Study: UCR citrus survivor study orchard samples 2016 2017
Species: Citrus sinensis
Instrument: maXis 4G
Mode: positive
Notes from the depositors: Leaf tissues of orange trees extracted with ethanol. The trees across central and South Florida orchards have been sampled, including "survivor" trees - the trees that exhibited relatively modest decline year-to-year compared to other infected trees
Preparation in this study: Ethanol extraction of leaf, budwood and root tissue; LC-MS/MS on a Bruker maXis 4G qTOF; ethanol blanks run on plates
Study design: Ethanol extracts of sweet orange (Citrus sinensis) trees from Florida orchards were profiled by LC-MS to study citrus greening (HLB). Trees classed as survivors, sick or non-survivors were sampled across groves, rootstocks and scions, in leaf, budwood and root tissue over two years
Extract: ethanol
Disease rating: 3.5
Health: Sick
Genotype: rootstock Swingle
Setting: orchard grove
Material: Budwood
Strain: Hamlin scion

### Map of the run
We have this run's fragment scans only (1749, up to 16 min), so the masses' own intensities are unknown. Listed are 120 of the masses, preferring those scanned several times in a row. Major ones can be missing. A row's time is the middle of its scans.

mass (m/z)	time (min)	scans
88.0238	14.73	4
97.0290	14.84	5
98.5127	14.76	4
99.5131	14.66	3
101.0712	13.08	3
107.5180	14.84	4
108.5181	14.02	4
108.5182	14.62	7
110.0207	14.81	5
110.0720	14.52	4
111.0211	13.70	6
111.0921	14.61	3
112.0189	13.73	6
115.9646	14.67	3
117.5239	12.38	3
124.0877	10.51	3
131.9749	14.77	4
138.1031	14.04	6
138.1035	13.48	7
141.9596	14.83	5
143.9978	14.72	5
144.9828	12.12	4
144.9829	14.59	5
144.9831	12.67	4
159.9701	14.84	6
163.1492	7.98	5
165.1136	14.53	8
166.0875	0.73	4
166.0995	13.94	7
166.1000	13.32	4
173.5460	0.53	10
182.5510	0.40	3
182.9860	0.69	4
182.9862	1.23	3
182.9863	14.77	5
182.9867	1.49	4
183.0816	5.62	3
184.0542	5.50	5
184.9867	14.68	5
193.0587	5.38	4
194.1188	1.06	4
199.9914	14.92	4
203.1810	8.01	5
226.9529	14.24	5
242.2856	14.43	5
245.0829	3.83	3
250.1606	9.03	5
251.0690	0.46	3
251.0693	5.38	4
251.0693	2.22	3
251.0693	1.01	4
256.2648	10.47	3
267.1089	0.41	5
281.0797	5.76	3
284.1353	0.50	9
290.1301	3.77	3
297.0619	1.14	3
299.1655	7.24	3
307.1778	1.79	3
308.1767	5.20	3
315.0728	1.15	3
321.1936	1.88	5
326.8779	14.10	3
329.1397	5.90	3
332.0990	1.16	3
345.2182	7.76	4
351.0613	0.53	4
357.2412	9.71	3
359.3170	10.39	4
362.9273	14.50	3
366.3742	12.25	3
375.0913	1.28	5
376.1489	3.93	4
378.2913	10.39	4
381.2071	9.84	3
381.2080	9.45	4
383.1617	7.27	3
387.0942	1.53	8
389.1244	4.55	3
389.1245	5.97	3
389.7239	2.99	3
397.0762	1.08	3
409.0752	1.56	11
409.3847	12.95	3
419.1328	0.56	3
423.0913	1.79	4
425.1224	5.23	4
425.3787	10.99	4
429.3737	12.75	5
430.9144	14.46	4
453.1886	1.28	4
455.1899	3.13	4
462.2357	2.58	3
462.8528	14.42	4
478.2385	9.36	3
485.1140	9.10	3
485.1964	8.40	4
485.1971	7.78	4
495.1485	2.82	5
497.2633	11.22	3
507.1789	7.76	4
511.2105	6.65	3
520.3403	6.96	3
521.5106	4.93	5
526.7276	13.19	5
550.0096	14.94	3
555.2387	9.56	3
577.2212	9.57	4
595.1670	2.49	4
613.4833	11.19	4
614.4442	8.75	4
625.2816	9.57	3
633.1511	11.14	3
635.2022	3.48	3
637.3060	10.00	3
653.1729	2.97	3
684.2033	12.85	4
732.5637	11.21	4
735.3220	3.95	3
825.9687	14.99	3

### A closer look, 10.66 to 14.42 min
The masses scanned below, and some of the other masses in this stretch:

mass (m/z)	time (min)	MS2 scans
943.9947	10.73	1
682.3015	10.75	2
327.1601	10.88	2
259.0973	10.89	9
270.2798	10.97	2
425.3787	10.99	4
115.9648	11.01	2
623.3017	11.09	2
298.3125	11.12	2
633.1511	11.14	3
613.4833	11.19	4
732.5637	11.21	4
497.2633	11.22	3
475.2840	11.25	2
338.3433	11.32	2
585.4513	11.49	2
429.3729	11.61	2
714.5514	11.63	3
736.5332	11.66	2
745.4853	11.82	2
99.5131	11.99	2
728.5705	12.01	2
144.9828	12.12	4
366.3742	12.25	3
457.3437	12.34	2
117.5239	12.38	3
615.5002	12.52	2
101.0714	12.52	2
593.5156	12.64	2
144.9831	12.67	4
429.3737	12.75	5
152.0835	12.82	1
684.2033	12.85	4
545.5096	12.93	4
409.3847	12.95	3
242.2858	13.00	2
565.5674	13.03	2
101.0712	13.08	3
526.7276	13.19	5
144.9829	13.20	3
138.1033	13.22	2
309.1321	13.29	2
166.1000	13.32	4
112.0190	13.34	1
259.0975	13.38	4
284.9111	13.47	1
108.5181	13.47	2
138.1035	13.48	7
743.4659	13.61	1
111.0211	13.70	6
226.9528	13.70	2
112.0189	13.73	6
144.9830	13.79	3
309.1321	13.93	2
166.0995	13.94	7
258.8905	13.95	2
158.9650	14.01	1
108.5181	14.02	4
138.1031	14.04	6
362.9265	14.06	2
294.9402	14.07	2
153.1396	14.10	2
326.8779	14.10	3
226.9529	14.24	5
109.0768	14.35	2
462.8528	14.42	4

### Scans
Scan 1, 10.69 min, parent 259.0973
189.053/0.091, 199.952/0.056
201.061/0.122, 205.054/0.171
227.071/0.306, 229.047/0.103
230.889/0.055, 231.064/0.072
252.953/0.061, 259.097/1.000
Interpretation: Tentative composition C15H15O4+.

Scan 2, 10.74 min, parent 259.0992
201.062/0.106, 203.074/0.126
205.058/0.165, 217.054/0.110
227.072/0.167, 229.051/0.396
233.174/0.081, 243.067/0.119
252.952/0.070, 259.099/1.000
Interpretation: Tentative composition C13H12FN4O+.

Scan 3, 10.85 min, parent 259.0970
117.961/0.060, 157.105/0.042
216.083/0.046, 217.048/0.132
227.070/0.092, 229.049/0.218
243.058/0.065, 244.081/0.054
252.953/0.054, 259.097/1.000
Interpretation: Ion formula C15H15O4+; adduct and structure open.

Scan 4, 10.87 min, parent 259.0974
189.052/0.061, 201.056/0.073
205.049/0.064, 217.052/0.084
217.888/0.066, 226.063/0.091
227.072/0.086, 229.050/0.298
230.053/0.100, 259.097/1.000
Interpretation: Ion formula C15H15O4+; adduct and structure open.

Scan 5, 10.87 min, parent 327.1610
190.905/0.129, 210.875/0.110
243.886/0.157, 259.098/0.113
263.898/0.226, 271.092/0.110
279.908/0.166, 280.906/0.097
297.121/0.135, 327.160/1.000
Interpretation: Tentative composition C20H23O4+. A better scan would help confirm this.

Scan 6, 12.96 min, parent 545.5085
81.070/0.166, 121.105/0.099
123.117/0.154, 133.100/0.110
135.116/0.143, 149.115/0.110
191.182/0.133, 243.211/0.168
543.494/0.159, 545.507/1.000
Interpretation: Tentative composition C40H65+.

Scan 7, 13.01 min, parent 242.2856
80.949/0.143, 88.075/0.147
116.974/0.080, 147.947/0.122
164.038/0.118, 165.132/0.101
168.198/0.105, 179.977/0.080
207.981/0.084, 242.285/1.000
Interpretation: Tentative composition C16H36N+. A better scan would help confirm this.

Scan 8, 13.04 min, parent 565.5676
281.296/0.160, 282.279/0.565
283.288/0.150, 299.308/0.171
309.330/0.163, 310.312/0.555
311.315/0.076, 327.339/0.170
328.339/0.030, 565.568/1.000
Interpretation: [M+H]+ of C36H72N2O2; probably N-[2-(hexadecanoylamino)ethyl]octadecanamide, CCCCCCCCCCCCCCCCCC(=O)NCCNC(=O)CCCCCCCCCCCCCCC or a near isomer. Estimated probability 0.72.
Annotated peaks: 281.296: C18H37N2+ | 282.279: C18H36NO+ | 310.312: C20H40NO+ | 327.339: C20H43N2O+ | 565.568: C36H73N2O2+ (precursor)

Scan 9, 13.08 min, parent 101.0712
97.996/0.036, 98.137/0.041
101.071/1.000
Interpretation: Tentative composition C4H9N2O+. A better scan would help confirm this.

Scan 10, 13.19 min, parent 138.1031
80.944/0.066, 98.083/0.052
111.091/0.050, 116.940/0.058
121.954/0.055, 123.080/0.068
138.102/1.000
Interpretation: Tentative composition C7H12N3+.

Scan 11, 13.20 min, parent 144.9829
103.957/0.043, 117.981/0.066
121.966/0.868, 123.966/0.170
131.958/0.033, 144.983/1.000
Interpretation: Reads as inorganic or metal-containing ion. Estimated probability 0.80.

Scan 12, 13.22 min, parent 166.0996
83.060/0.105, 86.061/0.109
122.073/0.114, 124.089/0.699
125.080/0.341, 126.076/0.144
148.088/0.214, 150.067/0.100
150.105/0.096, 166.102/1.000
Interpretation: Losses from the precursor: H2O to 148.088, C2H2O to 124.089. Fragments with one fitting formula: 86.061 C4H8NO+.

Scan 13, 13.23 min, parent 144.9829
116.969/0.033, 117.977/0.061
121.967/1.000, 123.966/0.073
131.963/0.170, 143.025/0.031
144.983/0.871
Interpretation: Reads as inorganic or metal-containing ion. Estimated probability 0.80.

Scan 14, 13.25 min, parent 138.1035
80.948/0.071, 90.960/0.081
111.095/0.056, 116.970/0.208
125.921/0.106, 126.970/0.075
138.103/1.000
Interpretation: Tentative composition C7H12N3+. A better scan would help confirm this.

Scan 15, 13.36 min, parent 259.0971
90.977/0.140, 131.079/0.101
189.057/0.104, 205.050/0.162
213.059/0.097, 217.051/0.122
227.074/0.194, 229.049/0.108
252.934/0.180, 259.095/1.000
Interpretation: Tentative composition C15H15O4+.

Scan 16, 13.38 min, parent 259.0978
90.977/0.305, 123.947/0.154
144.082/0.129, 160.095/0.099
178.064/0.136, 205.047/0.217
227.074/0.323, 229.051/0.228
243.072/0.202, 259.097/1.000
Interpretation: Tentative composition C15H15O4+. A better scan would help confirm this.

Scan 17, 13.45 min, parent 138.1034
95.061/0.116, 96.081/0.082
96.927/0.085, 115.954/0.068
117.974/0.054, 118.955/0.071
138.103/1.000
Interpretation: Tentative composition C7H12N3+. A better scan would help confirm this.

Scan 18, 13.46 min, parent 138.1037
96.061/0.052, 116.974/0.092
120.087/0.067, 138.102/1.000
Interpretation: Tentative composition C7H12N3+. A better scan would help confirm this.

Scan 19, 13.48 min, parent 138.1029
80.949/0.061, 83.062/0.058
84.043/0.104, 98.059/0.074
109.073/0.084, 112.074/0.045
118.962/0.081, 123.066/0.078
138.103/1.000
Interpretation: Tentative composition C7H12N3+. A better scan would help confirm this.

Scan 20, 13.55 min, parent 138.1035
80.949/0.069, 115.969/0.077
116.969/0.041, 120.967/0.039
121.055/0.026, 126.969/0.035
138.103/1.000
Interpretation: Tentative composition C7H12N3+. A better scan would help confirm this.

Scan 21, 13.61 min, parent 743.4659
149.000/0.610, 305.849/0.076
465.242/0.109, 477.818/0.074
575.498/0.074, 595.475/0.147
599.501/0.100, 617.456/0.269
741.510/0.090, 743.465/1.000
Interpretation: Ranked ion formulas (unconfirmed): C43H68O8P+, score 0.10.

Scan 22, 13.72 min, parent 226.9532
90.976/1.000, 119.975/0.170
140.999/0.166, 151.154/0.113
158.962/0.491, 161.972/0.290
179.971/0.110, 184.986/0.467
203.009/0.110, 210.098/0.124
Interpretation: Reads as salt cluster ion. A better scan would help confirm this. Estimated probability 0.77.

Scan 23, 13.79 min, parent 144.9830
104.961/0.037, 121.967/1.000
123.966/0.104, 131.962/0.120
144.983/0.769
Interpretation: Reads as inorganic or metal-containing ion. Estimated probability 0.80.

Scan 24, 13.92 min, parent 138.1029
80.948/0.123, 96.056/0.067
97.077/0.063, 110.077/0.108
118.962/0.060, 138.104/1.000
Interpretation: Tentative composition C7H12N3+.

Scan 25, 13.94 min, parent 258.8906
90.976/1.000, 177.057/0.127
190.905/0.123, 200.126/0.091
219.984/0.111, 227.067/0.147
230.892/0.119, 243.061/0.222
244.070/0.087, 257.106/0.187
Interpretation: Likely salt cluster ion: CH5O4Cl2Na3K+. A better scan would help confirm this. Estimated probability 0.92.

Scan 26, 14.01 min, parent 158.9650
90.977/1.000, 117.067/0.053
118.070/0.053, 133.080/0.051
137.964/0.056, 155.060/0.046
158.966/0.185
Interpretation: Reads as salt cluster ion. A better scan would help confirm this. Estimated probability 0.91.

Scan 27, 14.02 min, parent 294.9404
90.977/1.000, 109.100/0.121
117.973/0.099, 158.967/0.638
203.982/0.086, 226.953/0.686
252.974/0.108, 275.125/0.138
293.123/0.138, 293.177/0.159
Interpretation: Reads as salt cluster ion. Estimated probability 0.97.

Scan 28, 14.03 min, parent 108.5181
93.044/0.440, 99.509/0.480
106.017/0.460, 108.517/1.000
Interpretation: Reads as inorganic or metal-containing ion. A better scan would help confirm this. Estimated probability 0.75.

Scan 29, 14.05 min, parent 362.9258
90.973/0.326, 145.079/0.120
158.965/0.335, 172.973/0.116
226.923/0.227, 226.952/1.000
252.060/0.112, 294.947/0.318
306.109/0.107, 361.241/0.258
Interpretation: Reads as salt cluster ion. A better scan would help confirm this. Estimated probability 0.78.

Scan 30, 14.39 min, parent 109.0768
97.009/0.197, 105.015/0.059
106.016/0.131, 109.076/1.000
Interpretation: Tentative composition C6H9N2+. May be an in-source fragment.

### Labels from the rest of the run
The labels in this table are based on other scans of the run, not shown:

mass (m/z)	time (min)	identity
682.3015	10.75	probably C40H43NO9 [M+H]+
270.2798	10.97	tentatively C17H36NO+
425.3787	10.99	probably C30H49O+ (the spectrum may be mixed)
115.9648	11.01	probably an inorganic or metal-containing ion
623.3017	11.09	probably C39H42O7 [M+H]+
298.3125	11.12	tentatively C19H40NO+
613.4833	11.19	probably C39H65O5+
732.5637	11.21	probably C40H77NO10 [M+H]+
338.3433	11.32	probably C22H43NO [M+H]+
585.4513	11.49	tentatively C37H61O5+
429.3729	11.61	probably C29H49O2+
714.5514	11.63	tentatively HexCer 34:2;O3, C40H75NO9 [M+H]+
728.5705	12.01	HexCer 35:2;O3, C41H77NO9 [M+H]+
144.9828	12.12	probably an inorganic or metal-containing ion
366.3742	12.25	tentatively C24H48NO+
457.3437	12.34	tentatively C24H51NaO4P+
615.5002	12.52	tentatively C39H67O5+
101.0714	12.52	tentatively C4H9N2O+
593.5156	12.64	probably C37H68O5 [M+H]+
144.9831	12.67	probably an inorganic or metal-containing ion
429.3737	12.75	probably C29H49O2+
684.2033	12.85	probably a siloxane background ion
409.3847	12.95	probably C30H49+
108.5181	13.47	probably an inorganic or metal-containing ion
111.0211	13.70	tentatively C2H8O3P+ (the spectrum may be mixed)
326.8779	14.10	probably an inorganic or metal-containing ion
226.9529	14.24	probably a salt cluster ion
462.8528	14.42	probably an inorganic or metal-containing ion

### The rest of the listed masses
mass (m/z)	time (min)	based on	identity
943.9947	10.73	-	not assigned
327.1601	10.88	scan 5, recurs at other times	tentatively C20H23O4+ (perhaps background, or a peak's tail)
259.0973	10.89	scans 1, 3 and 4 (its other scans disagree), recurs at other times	tentatively C15H15O4+ (perhaps background, or a peak's tail)
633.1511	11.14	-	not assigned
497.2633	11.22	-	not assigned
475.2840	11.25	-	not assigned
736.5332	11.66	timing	probably [M+Na]+ of the molecule that gives 714.5514 (tentatively HexCer 34:2;O3)
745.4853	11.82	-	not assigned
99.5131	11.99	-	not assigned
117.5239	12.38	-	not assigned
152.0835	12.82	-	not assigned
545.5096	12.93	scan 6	tentatively C40H65+
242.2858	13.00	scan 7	tentatively C16H36N+
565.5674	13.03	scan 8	likely N-[2-(hexadecanoylamino)ethyl]octadecanamide or an isomer, C36H72N2O2 [M+H]+, usually a lab contaminant
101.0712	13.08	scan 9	tentatively C4H9N2O+
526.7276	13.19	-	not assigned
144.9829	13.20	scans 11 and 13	probably an inorganic or metal-containing ion
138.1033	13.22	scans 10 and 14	tentatively C7H12N3+
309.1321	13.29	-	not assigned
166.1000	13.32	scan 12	not assigned
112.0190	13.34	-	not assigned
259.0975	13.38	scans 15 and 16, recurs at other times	tentatively C15H15O4+ (perhaps background, or a peak's tail)
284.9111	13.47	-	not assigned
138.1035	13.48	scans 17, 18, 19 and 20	tentatively C7H12N3+
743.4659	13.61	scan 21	not assigned
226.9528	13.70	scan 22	probably a salt cluster ion
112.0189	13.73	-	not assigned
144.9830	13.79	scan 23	probably an inorganic or metal-containing ion
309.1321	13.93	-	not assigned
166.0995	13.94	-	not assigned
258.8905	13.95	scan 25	probably a salt cluster ion
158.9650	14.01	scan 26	probably a salt cluster ion
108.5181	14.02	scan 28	probably an inorganic or metal-containing ion
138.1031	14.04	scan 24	tentatively C7H12N3+
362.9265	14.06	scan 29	probably a salt cluster ion
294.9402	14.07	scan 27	probably a salt cluster ion
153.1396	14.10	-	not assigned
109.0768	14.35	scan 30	tentatively C6H9N2+

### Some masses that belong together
- At 11.63 min, 2 masses probably come from one molecule, tentatively HexCer 34:2;O3 (C40H75NO9): 714.5514 [M+H]+ and 736.5332 [M+Na]+.